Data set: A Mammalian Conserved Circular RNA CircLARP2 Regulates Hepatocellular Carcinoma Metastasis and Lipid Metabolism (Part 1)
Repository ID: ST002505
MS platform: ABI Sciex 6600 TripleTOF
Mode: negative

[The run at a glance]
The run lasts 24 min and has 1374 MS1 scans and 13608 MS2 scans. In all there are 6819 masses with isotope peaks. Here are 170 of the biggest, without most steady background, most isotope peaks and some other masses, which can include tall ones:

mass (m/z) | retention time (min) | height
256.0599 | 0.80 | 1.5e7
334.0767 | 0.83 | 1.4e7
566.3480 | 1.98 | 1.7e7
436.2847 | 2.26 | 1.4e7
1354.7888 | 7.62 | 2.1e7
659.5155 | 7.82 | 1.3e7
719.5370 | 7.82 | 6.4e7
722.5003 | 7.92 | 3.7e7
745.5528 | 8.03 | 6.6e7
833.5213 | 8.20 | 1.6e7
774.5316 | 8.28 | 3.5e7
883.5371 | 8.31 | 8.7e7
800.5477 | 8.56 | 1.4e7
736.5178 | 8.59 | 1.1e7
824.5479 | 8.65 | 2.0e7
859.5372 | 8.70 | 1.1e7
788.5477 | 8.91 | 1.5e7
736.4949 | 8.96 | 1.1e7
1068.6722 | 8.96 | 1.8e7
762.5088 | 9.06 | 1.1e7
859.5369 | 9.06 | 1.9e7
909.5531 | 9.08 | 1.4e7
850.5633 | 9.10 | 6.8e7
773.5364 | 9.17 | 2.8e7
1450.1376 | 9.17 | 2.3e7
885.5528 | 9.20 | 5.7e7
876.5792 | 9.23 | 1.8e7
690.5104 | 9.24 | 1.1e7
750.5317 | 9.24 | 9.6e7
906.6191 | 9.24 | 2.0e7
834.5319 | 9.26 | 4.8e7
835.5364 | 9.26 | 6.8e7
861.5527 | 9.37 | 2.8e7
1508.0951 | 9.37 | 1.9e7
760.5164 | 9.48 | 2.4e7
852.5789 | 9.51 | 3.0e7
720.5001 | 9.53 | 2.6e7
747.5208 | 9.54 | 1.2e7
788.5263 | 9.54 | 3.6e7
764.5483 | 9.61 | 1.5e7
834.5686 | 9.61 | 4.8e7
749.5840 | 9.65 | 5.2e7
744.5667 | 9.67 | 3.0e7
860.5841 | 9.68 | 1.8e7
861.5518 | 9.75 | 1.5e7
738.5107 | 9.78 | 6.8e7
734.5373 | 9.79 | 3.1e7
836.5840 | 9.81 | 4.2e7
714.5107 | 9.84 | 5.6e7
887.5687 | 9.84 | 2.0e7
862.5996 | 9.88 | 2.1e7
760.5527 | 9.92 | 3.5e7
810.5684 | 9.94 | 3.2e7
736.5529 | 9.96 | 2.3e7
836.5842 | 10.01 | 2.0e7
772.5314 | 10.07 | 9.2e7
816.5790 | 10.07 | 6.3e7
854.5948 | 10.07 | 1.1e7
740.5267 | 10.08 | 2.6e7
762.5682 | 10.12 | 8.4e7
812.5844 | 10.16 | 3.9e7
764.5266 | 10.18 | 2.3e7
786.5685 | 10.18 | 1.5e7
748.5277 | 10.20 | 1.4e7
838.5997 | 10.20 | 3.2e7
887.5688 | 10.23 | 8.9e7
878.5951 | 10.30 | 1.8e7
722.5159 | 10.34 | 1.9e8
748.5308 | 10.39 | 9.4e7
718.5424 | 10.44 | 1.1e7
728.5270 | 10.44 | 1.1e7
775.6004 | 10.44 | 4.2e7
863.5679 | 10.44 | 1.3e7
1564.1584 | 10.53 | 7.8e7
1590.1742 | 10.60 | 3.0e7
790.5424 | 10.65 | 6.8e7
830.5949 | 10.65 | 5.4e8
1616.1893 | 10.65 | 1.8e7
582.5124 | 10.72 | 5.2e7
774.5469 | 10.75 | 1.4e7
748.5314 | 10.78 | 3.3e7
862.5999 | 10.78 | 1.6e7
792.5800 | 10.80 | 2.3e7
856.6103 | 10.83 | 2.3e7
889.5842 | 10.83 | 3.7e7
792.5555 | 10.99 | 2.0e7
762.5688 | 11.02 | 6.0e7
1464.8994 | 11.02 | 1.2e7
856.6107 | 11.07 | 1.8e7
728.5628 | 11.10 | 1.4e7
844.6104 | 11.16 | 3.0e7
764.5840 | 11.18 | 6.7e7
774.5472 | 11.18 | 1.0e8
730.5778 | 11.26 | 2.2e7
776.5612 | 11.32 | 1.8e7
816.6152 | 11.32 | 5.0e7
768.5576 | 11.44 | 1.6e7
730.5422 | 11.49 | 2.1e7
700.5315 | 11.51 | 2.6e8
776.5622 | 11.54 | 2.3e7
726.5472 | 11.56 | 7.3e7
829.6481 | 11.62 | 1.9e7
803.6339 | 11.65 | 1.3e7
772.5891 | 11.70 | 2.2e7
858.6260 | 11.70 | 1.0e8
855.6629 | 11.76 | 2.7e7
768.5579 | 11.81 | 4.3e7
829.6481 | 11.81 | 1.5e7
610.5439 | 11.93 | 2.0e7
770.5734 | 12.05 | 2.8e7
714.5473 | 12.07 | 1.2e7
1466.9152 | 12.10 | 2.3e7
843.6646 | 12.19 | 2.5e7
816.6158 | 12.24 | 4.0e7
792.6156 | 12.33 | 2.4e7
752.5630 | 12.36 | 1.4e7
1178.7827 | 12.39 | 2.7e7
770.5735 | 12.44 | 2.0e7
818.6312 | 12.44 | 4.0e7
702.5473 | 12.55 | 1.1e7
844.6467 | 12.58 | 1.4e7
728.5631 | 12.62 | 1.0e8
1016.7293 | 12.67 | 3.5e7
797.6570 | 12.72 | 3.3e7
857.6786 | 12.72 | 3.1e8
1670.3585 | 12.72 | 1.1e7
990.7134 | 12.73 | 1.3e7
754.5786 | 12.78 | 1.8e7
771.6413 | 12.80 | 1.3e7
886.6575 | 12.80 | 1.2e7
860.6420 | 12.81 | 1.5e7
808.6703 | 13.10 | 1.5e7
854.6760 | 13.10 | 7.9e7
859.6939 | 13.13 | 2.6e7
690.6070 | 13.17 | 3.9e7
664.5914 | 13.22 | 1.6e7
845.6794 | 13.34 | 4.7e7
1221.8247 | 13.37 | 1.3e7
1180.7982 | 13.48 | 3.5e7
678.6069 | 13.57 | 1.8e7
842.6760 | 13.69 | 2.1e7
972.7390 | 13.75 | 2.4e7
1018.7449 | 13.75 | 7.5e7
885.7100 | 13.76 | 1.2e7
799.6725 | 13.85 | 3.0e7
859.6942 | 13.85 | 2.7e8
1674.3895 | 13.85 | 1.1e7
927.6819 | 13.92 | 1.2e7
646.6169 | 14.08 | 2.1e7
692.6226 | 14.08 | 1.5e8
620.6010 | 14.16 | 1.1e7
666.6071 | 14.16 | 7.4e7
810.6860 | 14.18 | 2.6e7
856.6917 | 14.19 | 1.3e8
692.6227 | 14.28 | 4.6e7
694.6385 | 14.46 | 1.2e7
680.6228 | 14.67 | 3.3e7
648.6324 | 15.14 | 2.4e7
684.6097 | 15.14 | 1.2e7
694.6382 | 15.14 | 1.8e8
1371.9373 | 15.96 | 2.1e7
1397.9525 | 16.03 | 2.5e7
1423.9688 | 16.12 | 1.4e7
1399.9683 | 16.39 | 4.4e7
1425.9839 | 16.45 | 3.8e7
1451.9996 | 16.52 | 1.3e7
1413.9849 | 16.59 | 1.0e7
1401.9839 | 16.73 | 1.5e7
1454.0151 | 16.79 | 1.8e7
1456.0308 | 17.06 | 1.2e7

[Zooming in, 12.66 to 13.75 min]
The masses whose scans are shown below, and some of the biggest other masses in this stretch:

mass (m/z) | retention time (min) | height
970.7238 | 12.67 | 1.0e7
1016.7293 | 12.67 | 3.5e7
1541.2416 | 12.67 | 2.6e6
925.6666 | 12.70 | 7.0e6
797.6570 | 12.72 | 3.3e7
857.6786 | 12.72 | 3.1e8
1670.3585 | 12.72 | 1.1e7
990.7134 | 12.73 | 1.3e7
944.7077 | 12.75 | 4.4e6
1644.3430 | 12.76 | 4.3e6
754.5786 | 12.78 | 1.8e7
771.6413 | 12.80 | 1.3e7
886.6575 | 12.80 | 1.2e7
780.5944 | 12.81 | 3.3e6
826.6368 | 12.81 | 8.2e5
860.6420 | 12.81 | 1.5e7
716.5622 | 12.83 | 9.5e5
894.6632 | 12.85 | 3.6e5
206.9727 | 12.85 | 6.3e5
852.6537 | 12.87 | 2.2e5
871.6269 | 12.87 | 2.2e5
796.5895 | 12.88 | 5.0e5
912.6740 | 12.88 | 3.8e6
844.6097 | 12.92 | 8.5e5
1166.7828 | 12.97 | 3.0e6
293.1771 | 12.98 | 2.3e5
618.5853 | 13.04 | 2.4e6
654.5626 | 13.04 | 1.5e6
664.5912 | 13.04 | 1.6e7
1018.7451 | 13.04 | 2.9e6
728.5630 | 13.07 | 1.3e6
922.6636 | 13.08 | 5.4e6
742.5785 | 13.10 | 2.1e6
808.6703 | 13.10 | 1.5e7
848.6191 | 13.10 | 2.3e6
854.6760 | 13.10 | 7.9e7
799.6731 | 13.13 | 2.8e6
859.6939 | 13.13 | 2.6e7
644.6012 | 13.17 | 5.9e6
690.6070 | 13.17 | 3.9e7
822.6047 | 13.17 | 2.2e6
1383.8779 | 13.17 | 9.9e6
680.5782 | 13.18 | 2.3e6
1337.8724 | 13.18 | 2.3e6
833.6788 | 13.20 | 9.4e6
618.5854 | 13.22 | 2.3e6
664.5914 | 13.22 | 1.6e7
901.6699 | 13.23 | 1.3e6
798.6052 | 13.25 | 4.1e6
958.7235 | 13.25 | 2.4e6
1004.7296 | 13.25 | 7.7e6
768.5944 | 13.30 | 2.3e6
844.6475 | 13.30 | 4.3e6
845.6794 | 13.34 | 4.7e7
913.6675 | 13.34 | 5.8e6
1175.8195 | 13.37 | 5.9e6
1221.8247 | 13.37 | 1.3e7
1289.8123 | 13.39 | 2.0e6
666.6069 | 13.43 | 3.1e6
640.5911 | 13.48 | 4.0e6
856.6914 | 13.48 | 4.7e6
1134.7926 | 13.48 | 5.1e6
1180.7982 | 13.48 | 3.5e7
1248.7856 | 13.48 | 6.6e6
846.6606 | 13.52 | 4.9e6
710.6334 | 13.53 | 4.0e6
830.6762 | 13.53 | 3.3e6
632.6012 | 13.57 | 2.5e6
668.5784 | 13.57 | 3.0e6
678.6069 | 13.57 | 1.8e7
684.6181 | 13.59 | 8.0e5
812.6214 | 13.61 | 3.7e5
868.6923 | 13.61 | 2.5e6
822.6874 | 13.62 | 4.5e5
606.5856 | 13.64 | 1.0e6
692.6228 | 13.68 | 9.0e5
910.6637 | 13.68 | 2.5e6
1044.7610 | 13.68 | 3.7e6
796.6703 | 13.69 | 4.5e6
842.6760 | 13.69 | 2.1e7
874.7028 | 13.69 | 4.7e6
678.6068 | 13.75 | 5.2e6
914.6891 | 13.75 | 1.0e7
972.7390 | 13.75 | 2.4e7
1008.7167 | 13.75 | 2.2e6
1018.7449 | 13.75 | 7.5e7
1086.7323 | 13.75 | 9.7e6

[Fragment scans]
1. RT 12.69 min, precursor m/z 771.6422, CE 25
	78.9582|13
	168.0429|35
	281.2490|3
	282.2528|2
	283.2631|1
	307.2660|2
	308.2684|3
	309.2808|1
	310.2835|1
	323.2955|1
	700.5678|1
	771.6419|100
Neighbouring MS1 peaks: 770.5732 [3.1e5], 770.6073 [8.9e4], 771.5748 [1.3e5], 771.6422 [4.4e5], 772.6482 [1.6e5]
Likely formula C44H89N2O6P ([M-H]-, ion C44H88N2O6P-).
Assigned peaks:
- 168.0429 C4H11NO4P-
- 281.2490 C18H33O2-
- 307.2660 C20H35O2-
- 771.6419 C44H88N2O6P- precursor

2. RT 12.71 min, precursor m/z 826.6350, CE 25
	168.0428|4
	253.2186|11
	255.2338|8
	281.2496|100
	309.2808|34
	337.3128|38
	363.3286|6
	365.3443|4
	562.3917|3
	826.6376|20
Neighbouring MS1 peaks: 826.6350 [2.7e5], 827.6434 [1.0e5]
Ion formula probably C47H89NO8P-.
Assigned peaks:
- 168.0428 C4H11NO4P-
- 253.2186 C16H29O2-
- 255.2338 C16H31O2-
- 281.2496 C18H33O2-
- 309.2808 C20H37O2-
- 337.3128 C22H41O2-
- 363.3286 C24H43O2-
- 365.3443 C24H45O2-
- 826.6376 C47H89NO8P- precursor

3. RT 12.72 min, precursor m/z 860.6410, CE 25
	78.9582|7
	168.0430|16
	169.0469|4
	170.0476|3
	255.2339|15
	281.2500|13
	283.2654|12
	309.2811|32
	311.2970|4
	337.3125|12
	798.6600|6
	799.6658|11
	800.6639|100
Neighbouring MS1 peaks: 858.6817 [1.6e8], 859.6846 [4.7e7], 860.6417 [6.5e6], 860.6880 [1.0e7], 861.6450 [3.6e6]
Ion formula probably C47H91NO10P-. The spectrum may be mixed.

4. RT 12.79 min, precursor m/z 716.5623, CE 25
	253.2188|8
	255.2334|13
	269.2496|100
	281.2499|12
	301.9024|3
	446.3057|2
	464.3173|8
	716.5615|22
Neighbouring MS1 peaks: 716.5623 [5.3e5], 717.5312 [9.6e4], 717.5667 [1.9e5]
The ion is C40H79NO7P-.
Assigned peaks:
- 253.2188 C16H29O2-
- 255.2334 C16H31O2-
- 269.2496 C17H33O2-
- 281.2499 C18H33O2-
- 464.3173 C23H47NO6P-
- 716.5615 C40H79NO7P- precursor

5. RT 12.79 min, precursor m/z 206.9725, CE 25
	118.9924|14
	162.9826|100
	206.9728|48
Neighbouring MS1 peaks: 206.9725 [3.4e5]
Reads as inorganic or metal-containing ion. This scan alone may not settle the call.

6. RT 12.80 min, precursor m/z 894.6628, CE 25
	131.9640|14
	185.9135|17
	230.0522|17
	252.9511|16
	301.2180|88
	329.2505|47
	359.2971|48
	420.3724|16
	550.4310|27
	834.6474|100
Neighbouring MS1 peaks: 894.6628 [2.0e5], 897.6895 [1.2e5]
The ion is C51H93NO9P-. This scan alone may not settle the call.

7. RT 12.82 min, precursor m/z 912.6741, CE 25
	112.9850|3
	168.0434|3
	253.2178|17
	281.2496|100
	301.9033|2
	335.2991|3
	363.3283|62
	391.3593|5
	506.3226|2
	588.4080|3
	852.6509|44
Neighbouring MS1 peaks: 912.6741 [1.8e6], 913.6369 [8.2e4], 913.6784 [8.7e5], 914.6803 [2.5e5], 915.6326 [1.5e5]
[M+HCOO]- of PC 18:1_24:2, C50H94NO8P (rule-based lipid annotation). Double-bond positions are not determined.
Assigned peaks:
- 253.2178 C16H29O2-
- 281.2496 C18H33O2-
- 363.3283 C24H43O2-
- 391.3593 C26H47O2-
- 852.6509 C49H91NO8P- loss of C2H4O2

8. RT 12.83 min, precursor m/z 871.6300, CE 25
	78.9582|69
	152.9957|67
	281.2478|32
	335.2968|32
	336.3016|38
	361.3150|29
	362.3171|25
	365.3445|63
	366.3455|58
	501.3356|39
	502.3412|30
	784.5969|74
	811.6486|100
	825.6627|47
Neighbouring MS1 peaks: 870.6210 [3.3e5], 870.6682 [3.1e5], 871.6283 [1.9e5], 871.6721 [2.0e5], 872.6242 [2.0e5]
Ion formula probably C48H89NO10P-. The selected precursor is its M+1 isotope peak. The spectrum may be mixed.

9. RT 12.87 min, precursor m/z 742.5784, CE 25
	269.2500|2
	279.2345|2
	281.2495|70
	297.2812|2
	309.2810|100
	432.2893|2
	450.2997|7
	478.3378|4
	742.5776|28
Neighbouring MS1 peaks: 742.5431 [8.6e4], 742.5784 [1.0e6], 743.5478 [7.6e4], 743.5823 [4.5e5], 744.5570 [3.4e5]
Likely formula C42H82NO7P ([M-H]-, ion C42H81NO7P-).
Assigned peaks:
- 281.2495 C18H33O2-
- 309.2810 C20H37O2-
- 450.2997 C22H45NO6P-
- 742.5776 C42H81NO7P- precursor

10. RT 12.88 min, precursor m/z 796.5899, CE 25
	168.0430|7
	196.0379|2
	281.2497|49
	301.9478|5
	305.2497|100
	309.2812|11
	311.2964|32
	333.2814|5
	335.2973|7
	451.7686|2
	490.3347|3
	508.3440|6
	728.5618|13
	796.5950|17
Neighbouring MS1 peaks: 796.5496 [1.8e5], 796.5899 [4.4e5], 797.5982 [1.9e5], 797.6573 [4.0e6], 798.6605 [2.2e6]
[M-H]- of PE 20:0_20:3, C45H84NO8P (rule-based lipid annotation). Chain lengths come from the fragments; sn-positions and double-bond positions are open.
Assigned peaks:
- 168.0430 C4H11NO4P-
- 281.2497 C18H33O2-
- 305.2497 C20H33O2-
- 309.2812 C20H37O2-
- 311.2964 C20H39O2-
- 333.2814 C22H37O2-
- 335.2973 C22H39O2-
- 728.5618 C41H79NO7P- loss of C4H4O
- 796.5950 C45H83NO8P- precursor

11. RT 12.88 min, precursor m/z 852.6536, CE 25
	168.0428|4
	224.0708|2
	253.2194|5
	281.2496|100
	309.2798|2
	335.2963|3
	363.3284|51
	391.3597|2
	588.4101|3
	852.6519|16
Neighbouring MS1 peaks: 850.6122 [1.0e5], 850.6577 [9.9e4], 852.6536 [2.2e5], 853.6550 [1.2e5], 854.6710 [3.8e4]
Ion formula probably C49H91NO8P-. This ion alone may not settle the call.
Assigned peaks:
- 281.2496 C18H33O2-
- 363.3284 C24H43O2-
- 852.6519 C49H91NO8P- precursor

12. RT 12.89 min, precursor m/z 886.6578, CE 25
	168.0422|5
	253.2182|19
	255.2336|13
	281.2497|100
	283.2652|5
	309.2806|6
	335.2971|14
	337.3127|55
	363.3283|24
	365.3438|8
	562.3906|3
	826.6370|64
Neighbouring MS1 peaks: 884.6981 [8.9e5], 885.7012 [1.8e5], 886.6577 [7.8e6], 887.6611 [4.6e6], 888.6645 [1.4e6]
[M+HCOO]- of PC 18:1_22:1, C48H92NO8P (rule-based lipid annotation).
Assigned peaks:
- 253.2182 C16H29O2-
- 255.2336 C16H31O2-
- 281.2497 C18H33O2-
- 283.2652 C18H35O2-
- 309.2806 C20H37O2-
- 335.2971 C22H39O2-
- 337.3127 C22H41O2-
- 363.3283 C24H43O2-
- 365.3438 C24H45O2-
- 826.6370 C47H89NO8P- loss of C2H4O2

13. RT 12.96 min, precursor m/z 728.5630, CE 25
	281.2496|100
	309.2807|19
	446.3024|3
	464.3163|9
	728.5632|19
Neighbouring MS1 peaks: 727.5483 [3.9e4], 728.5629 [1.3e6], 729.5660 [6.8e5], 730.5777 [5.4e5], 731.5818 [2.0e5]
Likely formula C41H80NO7P ([M-H]-, ion C41H79NO7P-). Likely class: Glycerophospholipids.
Assigned peaks:
- 281.2496 C18H33O2-
- 309.2807 C20H37O2-
- 464.3163 C23H47NO6P-
- 728.5632 C41H79NO7P- precursor

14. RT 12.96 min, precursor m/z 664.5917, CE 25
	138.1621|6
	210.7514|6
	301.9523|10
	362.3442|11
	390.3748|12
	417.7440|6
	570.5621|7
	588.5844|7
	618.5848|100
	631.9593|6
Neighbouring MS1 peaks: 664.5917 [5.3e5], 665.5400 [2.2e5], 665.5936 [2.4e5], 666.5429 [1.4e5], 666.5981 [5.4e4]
The ion is C41H78NO5-.
Assigned peaks:
- 362.3442 C24H44NO-
- 390.3748 C26H48NO-
- 570.5621 C39H72NO- loss of C2H6O4
- 618.5848 C40H76NO3- loss of CH2O2

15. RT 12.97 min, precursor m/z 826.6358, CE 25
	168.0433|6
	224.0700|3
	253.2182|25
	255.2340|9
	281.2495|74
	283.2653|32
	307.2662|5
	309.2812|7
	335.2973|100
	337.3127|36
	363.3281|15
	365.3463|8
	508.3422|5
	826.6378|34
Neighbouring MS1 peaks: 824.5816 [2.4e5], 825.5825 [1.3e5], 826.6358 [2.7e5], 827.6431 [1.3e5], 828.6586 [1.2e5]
Appears at about the same time as scan 12, whose fragments include this mass, so it may be a piece broken off in the ion source. From this scan alone: The ion is C47H89NO8P-.
Assigned peaks:
- 168.0433 C4H11NO4P-
- 253.2182 C16H29O2-
- 255.2340 C16H31O2-
- 281.2495 C18H33O2-
- 283.2653 C18H35O2-
- 309.2812 C20H37O2-
- 335.2973 C22H39O2-
- 337.3127 C22H41O2-
- 363.3281 C24H43O2-
- 508.3422 C25H51NO7P-
- 826.6378 C47H89NO8P- precursor

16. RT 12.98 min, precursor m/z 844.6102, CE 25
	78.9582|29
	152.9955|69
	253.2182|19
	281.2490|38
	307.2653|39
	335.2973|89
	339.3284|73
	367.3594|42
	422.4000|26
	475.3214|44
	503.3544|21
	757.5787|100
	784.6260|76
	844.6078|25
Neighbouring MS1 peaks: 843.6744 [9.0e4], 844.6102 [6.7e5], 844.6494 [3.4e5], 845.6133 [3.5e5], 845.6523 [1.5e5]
phosphatidylserine; PS 40:1; C46H88NO10P; [M-H]-.
Assigned peaks:
- 152.9955 C3H6O5P-
- 253.2182 C16H29O2-
- 281.2490 C18H33O2-
- 307.2653 C20H35O2-
- 335.2973 C22H39O2-
- 339.3284 C22H43O2-
- 367.3594 C24H47O2-
- 475.3214 C25H48O6P-
- 757.5787 C43H82O8P- loss of C3H5NO2
- 844.6078 C46H87NO10P- precursor

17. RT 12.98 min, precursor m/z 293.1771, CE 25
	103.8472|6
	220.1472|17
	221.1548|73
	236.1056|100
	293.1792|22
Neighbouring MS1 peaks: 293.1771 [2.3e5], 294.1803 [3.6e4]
Likely formula C17H26O4 ([M-H]-, ion C17H25O4-).
Assigned peaks:
- 220.1472 C14H20O2-•
- 221.1548 C14H21O2- loss of C3H4O2
- 236.1056 C13H16O4-•
- 293.1792 C17H25O4- precursor
Ranked candidates for C17H26O4 [M-H]-:
- CC(C)(C)C1=CC(O)(CCC(=O)O)C=C(C(C)(C)C)C1=O (0.18)
- CCOC(=O)C1=CC(O)(C(C)(C)C)C(=O)C(C(C)(C)C)=C1 (0.04)
- (3,5-ditert-butyl-4-hydroxyphenyl) 3-hydroxypropanoate, CC(C)(C)c1cc(OC(=O)CCO)cc(C(C)(C)C)c1O (0.04)
- something else (0.74)

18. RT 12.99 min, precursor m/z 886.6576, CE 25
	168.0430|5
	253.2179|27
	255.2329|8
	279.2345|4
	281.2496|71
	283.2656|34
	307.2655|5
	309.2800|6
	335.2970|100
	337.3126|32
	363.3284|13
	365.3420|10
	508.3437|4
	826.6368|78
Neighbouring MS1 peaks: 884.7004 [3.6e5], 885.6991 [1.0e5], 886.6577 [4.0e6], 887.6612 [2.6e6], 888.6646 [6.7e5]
Fragments are those of a phosphatidylcholine. Mass fits PC 40:2, C48H92NO8P, as [M+HCOO]-.
Assigned peaks:
- 168.0430 C4H11NO4P-
- 253.2179 C16H29O2-
- 255.2329 C16H31O2-
- 279.2345 C18H31O2-
- 281.2496 C18H33O2-
- 283.2656 C18H35O2-
- 307.2655 C20H35O2-
- 309.2800 C20H37O2-
- 335.2970 C22H39O2-
- 337.3126 C22H41O2-
- 363.3284 C24H43O2-
- 508.3437 C25H51NO7P-
- 826.6368 C47H89NO8P- loss of C2H4O2

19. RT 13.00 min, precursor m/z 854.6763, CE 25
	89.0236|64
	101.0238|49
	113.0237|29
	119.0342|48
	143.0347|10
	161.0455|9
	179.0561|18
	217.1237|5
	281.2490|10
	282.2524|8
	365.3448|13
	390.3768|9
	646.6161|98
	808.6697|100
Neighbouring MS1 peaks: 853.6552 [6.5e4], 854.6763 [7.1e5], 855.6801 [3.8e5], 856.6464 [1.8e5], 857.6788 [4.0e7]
The ion is C49H92NO10-.
Assigned peaks:
- 101.0238 C4H5O3-
- 143.0347 C6H7O4-
- 161.0455 C6H9O5-
- 179.0561 C6H11O6-
- 217.1237 C14H17O2-
- 281.2490 C18H33O2-
- 646.6161 C42H80NO3-
- 808.6697 C48H90NO8- loss of CH2O2

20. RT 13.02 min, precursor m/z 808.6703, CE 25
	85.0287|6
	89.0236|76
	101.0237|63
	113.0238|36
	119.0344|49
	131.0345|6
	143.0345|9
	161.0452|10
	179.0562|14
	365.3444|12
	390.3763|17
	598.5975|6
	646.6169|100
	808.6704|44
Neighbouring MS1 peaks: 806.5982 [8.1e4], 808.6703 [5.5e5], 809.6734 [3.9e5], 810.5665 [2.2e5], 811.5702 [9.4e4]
Comes out with scan 19, and together they fit one molecule, C48H91NO8, as [M+HCOO]- there and [M-H]- here. [M-H]- of HexCer 42:2;O2, C48H91NO8.
Assigned peaks:
- 119.0344 C4H7O4-
- 131.0345 C5H7O4-
- 143.0345 C6H7O4-
- 161.0452 C6H9O5-
- 179.0562 C6H11O6-
- 365.3444 C24H45O2-
- 390.3763 C26H48NO-
- 646.6169 C42H80NO3-
- 808.6704 C48H90NO8- precursor

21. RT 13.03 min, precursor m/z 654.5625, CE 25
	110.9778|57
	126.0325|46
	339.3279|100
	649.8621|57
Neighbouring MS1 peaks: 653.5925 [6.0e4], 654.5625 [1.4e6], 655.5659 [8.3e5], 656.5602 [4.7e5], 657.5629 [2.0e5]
Elutes with scan 14, and the two masses fit one molecule, C40H77NO3, as [M+HCOO]- there and [M+Cl]- here. [M+Cl]- of Cer 40:2;O2, C40H77NO3. This ion alone may not settle the call.
Assigned peaks:
- 126.0325 C3H9ClNO2-
- 339.3279 C22H43O2-

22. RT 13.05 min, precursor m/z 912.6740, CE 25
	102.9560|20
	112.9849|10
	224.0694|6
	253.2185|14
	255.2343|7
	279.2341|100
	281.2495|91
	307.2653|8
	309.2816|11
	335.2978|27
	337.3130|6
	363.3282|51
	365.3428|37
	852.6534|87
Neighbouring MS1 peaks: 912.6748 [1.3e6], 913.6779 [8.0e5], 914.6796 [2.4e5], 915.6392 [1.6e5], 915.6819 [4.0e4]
[M+HCOO]- of PC 42:3, C50H94NO8P (rule-based lipid annotation).
Assigned peaks:
- 224.0694 C7H15NO5P-
- 253.2185 C16H29O2-
- 255.2343 C16H31O2-
- 279.2341 C18H31O2-
- 281.2495 C18H33O2-
- 307.2653 C20H35O2-
- 309.2816 C20H37O2-
- 337.3130 C22H41O2-
- 363.3282 C24H43O2-
- 365.3428 C24H45O2-
- 852.6534 C49H91NO8P- loss of C2H4O2

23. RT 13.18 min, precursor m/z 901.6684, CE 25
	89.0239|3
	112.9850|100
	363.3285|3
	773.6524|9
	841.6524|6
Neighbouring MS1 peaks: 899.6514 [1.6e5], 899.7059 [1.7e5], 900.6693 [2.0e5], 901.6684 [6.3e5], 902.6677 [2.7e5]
Ion formula probably C47H95N2NaO10P-. This ion alone may not settle the call.

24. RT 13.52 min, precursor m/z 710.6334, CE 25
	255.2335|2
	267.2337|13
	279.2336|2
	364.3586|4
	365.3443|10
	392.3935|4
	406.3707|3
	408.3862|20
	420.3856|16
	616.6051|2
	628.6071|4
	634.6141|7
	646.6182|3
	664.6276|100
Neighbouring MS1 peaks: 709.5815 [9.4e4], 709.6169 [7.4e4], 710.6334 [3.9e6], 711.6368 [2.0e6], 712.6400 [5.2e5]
The ion is C43H84NO6-. Likely class: Sphingolipids.
Assigned peaks:
- 267.2337 C17H31O2-
- 365.3443 C24H45O2-
- 408.3862 C26H50NO2-
- 420.3856 C27H50NO2-
- 628.6071 C42H78NO2-
- 664.6276 C42H82NO4- loss of CH2O2

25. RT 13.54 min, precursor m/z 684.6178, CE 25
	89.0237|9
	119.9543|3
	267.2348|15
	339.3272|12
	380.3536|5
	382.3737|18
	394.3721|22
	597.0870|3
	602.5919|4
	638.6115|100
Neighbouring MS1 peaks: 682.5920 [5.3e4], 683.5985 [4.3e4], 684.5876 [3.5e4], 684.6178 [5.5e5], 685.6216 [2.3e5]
The ion is C41H82NO6-. Likely class: Sphingolipids.
Assigned peaks:
- 89.0237 C3H5O3-
- 339.3272 C22H43O2-
- 380.3536 C24H46NO2-
- 638.6115 C40H80NO4- loss of CH2O2

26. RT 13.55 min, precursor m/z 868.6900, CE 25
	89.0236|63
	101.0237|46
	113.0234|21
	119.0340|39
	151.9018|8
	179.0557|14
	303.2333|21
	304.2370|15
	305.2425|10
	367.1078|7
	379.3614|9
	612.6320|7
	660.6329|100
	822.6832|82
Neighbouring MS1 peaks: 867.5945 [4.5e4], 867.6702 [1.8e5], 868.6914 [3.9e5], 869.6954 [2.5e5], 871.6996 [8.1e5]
The ion is C50H94NO10-.
Assigned peaks:
- 179.0557 C6H11O6-
- 303.2333 C20H31O2-
- 612.6320 C39H82NO3-
- 660.6329 C43H82NO3-
- 822.6832 C49H92NO8- loss of CH2O2

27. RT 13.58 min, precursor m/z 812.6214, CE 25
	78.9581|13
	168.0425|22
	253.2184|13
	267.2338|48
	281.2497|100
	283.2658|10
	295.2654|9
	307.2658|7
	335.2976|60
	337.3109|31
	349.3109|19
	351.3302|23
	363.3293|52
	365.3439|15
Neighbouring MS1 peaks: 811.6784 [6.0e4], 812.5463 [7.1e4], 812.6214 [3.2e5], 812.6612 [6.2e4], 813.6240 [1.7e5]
Level 3: PE 41:2 | C46H88NO8P | [M-H]-.
Assigned peaks:
- 168.0425 C8H8O4-•
- 253.2184 C16H29O2-
- 267.2338 C17H31O2-
- 281.2497 C18H33O2-
- 283.2658 C18H35O2-
- 295.2654 C19H35O2-
- 307.2658 C20H35O2-
- 365.3439 C24H45O2-

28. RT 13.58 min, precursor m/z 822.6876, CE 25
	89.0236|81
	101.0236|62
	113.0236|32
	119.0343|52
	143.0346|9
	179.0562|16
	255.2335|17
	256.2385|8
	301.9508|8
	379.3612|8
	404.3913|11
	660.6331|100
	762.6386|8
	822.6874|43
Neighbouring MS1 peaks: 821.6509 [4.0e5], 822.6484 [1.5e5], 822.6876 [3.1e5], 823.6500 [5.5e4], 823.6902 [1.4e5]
[M-H]- of HexCer 43:2;O2, C49H93NO8.

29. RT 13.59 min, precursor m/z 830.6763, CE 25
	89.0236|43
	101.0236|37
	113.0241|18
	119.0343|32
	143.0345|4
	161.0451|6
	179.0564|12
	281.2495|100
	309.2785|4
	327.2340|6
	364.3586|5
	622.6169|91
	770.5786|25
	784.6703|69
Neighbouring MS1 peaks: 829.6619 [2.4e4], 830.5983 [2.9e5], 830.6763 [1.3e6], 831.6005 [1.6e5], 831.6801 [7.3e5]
The ion is C47H92NO10-.
Assigned peaks:
- 113.0241 C5H5O3-
- 143.0345 C6H7O4-
- 161.0451 C6H9O5-
- 179.0564 C6H11O6-
- 281.2495 C18H33O2-
- 327.2340 C22H31O2-
- 364.3586 C24H46NO-
- 622.6169 C40H80NO3-
- 784.6703 C46H90NO8- loss of CH2O2

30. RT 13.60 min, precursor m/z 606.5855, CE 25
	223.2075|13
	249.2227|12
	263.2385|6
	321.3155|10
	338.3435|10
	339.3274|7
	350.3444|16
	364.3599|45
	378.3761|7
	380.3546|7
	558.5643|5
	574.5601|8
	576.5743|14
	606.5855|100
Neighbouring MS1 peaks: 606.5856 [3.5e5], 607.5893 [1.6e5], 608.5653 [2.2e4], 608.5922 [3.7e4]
The ion is C39H76NO3-.
Assigned peaks:
- 223.2075 C15H27O-
- 249.2227 C17H29O-
- 263.2385 C18H31O-
- 338.3435 C22H44NO-
- 339.3274 C22H43O2-
- 350.3444 C23H44NO-
- 364.3599 C24H46NO-
- 378.3761 C25H48NO-
- 380.3546 C24H46NO2-
- 558.5643 C38H72NO- loss of CH4O2
- 574.5601 C38H72NO2- loss of CH4O
- 576.5743 C38H74NO2- loss of CH2O
- 606.5855 C39H76NO3- precursor

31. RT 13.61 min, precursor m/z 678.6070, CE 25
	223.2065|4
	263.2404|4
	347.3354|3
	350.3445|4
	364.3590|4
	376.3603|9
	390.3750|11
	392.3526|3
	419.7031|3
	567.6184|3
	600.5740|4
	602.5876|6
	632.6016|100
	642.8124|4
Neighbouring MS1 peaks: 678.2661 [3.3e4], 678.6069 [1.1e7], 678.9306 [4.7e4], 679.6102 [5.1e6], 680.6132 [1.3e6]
The ion is C42H80NO5-.
Assigned peaks:
- 223.2065 C15H27O-
- 350.3445 C23H44NO-
- 364.3590 C24H46NO-
- 376.3603 C25H46NO-
- 390.3750 C26H48NO-
- 632.6016 C41H78NO3- loss of CH2O2

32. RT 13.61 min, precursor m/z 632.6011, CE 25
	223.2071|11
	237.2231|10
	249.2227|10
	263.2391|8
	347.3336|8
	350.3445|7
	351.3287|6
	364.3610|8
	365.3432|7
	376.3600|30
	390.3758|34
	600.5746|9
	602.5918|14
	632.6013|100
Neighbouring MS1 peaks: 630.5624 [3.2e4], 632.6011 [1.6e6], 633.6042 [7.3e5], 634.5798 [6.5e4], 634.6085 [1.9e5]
Elutes with scan 31, and the two masses fit one molecule, C41H79NO3, as [M+HCOO]- there and [M-H]- here. [M-H]- of Cer 41:2;O2, C41H79NO3.
Assigned peaks:
- 223.2071 C15H27O-
- 237.2231 C16H29O-
- 249.2227 C17H29O-
- 263.2391 C18H31O-
- 347.3336 C24H43O-
- 350.3445 C23H44NO-
- 351.3287 C23H43O2-
- 365.3432 C24H45O2-
- 376.3600 C25H46NO-
- 390.3758 C26H48NO-
- 600.5746 C40H74NO2- loss of CH4O
- 602.5918 C40H76NO2- loss of CH2O
- 632.6013 C41H78NO3- precursor

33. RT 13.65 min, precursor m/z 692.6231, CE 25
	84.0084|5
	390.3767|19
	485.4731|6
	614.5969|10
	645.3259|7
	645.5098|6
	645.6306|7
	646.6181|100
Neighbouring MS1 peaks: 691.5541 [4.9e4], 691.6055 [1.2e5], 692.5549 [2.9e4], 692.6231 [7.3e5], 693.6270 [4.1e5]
The ion is C43H82NO5-.
Assigned peaks:
- 84.0084 C3H2NO2-
- 485.4731 C34H61O-
- 646.6181 C42H80NO3- loss of CH2O2

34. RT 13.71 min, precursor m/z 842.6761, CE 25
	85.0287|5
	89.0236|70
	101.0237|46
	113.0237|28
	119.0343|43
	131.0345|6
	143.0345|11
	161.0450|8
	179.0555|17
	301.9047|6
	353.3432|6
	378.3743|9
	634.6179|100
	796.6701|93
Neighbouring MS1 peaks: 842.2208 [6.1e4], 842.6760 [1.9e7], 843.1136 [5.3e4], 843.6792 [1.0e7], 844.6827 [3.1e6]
The ion is C48H92NO10-.

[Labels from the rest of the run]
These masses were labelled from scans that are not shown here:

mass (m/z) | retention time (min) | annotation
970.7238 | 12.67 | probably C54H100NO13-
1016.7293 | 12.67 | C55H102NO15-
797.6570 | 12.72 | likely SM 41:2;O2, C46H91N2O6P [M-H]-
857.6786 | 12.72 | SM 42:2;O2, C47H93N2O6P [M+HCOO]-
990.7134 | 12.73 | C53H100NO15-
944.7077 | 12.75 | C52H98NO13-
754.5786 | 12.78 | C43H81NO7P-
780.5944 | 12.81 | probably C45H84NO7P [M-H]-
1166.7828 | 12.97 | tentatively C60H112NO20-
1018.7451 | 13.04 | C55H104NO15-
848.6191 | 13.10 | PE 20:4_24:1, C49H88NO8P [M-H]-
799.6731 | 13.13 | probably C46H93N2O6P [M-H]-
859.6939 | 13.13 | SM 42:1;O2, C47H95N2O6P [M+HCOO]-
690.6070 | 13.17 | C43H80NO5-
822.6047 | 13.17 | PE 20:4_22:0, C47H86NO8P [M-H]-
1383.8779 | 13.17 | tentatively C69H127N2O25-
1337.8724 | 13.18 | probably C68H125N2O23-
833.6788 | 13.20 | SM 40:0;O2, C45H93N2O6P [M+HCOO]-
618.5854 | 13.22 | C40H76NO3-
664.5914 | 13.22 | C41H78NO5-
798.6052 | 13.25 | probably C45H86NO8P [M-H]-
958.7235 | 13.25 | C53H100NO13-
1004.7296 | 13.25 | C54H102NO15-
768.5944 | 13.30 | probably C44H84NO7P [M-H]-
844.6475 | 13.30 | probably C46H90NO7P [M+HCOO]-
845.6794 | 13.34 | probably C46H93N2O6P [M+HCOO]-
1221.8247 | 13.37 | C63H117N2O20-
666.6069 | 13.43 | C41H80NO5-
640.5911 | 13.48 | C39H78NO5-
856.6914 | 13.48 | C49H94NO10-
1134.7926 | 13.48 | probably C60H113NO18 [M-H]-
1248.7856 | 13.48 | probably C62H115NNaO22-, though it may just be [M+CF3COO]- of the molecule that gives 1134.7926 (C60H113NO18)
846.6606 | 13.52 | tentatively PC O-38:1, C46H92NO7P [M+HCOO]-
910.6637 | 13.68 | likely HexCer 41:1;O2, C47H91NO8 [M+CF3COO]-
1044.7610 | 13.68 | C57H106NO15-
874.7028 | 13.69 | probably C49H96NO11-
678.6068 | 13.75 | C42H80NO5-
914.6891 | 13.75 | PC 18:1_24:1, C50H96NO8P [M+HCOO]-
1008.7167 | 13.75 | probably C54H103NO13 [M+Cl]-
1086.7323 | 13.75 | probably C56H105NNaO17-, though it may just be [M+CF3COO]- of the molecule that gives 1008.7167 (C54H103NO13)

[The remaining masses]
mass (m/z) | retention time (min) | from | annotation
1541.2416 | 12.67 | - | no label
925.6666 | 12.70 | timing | probably [M+HCOO+HCOONa]- of the molecule that gives 857.6786 (SM 42:2;O2)
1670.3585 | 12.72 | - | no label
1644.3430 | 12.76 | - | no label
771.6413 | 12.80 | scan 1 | probably C44H89N2O6P [M-H]-
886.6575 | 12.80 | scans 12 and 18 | PC 18:1_22:1, C48H92NO8P [M+HCOO]-
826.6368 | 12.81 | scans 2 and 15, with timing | C47H89NO8P-, probably an in-source fragment of the molecule that gives 886.6575 (PC 18:1_22:1)
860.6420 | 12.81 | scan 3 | tentatively C47H91NO10P- (the spectrum may be mixed)
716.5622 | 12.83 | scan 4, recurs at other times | C40H79NO7P- (perhaps background, or a peak's tail)
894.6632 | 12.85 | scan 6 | probably C51H93NO9P-
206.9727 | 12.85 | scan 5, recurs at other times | probably an inorganic or metal-containing ion (perhaps background, or a peak's tail)
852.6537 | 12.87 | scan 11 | tentatively C49H91NO8P-
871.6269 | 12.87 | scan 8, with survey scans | probably an isotope peak of 870.6238
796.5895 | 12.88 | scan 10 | PE 20:0_20:3, C45H84NO8P [M-H]-
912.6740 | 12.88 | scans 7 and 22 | PC 18:1_24:2, C50H94NO8P [M+HCOO]-
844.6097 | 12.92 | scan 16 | PS 40:1, C46H88NO10P [M-H]-
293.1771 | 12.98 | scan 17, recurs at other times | probably C17H26O4 [M-H]- (perhaps background, or a peak's tail)
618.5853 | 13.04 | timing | probably [M-H]- of the molecule that gives 654.5626 (likely Cer 40:2;O2)
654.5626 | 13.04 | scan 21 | likely Cer 40:2;O2, C40H77NO3 [M+Cl]-
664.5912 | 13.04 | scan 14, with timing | probably [M+HCOO]- of the molecule that gives 654.5626 (likely Cer 40:2;O2)
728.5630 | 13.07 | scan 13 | probably C41H80NO7P [M-H]-
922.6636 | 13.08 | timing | probably [M+CF3COO]- of the molecule that gives 808.6703 (HexCer 42:2;O2)
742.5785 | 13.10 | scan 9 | probably C42H82NO7P [M-H]-
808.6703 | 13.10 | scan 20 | HexCer 42:2;O2, C48H91NO8 [M-H]-
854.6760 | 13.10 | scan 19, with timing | probably [M+HCOO]- of the molecule that gives 808.6703 (HexCer 42:2;O2)
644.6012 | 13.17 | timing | probably [M-H]- of the molecule that gives 690.6070 (C42H79NO3)
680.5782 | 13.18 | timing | probably [M+Cl]- of the molecule that gives 690.6070 (C42H79NO3)
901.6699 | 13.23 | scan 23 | tentatively C47H95N2NaO10P-
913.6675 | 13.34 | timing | probably [M+HCOO+HCOONa]- of the molecule that gives 845.6794 (C46H93N2O6P)
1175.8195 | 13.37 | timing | probably [M-H]- of the molecule that gives 1221.8247 (C62H116N2O18)
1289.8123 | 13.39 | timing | probably [M+HCOO+HCOONa]- of the molecule that gives 1221.8247 (C62H116N2O18)
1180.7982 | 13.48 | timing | probably [M+HCOO]- of the molecule that gives 1134.7926 (C60H113NO18)
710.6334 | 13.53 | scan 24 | C43H84NO6-
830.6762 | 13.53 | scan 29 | C47H92NO10-
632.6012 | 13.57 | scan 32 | Cer 41:2;O2, C41H79NO3 [M-H]-
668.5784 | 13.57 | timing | probably [M+Cl]- of the molecule that gives 632.6012 (Cer 41:2;O2)
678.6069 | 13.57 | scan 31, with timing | probably [M+HCOO]- of the molecule that gives 632.6012 (Cer 41:2;O2)
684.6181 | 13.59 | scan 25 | C41H82NO6-
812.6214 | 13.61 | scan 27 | PE 41:2, C46H88NO8P [M-H]-
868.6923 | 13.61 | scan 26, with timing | probably [M+HCOO]- of the molecule that gives 822.6874 (likely HexCer 43:2;O2)
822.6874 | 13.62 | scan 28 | likely HexCer 43:2;O2, C49H93NO8 [M-H]-
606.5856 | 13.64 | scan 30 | C39H76NO3-
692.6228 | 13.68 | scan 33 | C43H82NO5-
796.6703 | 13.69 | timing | probably [M-H]- of the molecule that gives 910.6637 (likely HexCer 41:1;O2)
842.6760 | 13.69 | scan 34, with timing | probably [M+HCOO]- of the molecule that gives 910.6637 (likely HexCer 41:1;O2)
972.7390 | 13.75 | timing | probably [M-H]- of the molecule that gives 1008.7167 (C54H103NO13)
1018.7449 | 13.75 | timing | probably [M+HCOO]- of the molecule that gives 1008.7167 (C54H103NO13)

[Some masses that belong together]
- At 12.72 min, 2 masses probably come from one molecule, SM 42:2;O2 (C47H93N2O6P): 857.6786 [M+HCOO]- and 925.6666 [M+HCOO+HCOONa]-.
- At 12.80 min, 2 masses probably come from one molecule, PC 18:1_22:1 (C48H92NO8P): 886.6575 [M+HCOO]- and 826.6368 fragment.
- At 13.04 min, 3 masses probably come from one molecule, likely Cer 40:2;O2 (C40H77NO3): 654.5626 [M+Cl]-, 618.5853 [M-H]- and 664.5912 [M+HCOO]-.
- At 13.10 min, 3 masses probably come from one molecule, HexCer 42:2;O2 (C48H91NO8): 808.6703 [M-H]-, 854.6760 [M+HCOO]- and 922.6636 [M+CF3COO]-.
- At 13.17 min, 3 masses probably come from one molecule, C42H79NO3: 690.6070 [M+HCOO]-, 644.6012 [M-H]- and 680.5782 [M+Cl]-.
- At 13.34 min, 2 masses probably come from one molecule, C46H93N2O6P: 845.6794 [M+HCOO]- and 913.6675 [M+HCOO+HCOONa]-.
- At 13.37 min, 3 masses probably come from one molecule, C62H116N2O18: 1221.8247 [M+HCOO]-, 1175.8195 [M-H]- and 1289.8123 [M+HCOO+HCOONa]-.
- At 13.48 min, 2 masses probably come from one molecule, C60H113NO18: 1134.7926 [M-H]- and 1180.7982 [M+HCOO]-.
- At 13.57 min, 3 masses probably come from one molecule, Cer 41:2;O2 (C41H79NO3): 632.6012 [M-H]-, 678.6069 [M+HCOO]- and 668.5784 [M+Cl]-.
- At 13.62 min, 2 masses probably come from one molecule, likely HexCer 43:2;O2 (C49H93NO8): 822.6874 [M-H]- and 868.6923 [M+HCOO]-.
- At 13.68 min, 3 masses probably come from one molecule, likely HexCer 41:1;O2 (C47H91NO8): 910.6637 [M+CF3COO]-, 796.6703 [M-H]- and 842.6760 [M+HCOO]-.
- At 13.75 min, 3 masses probably come from one molecule, C54H103NO13: 1008.7167 [M+Cl]-, 972.7390 [M-H]- and 1018.7449 [M+HCOO]-.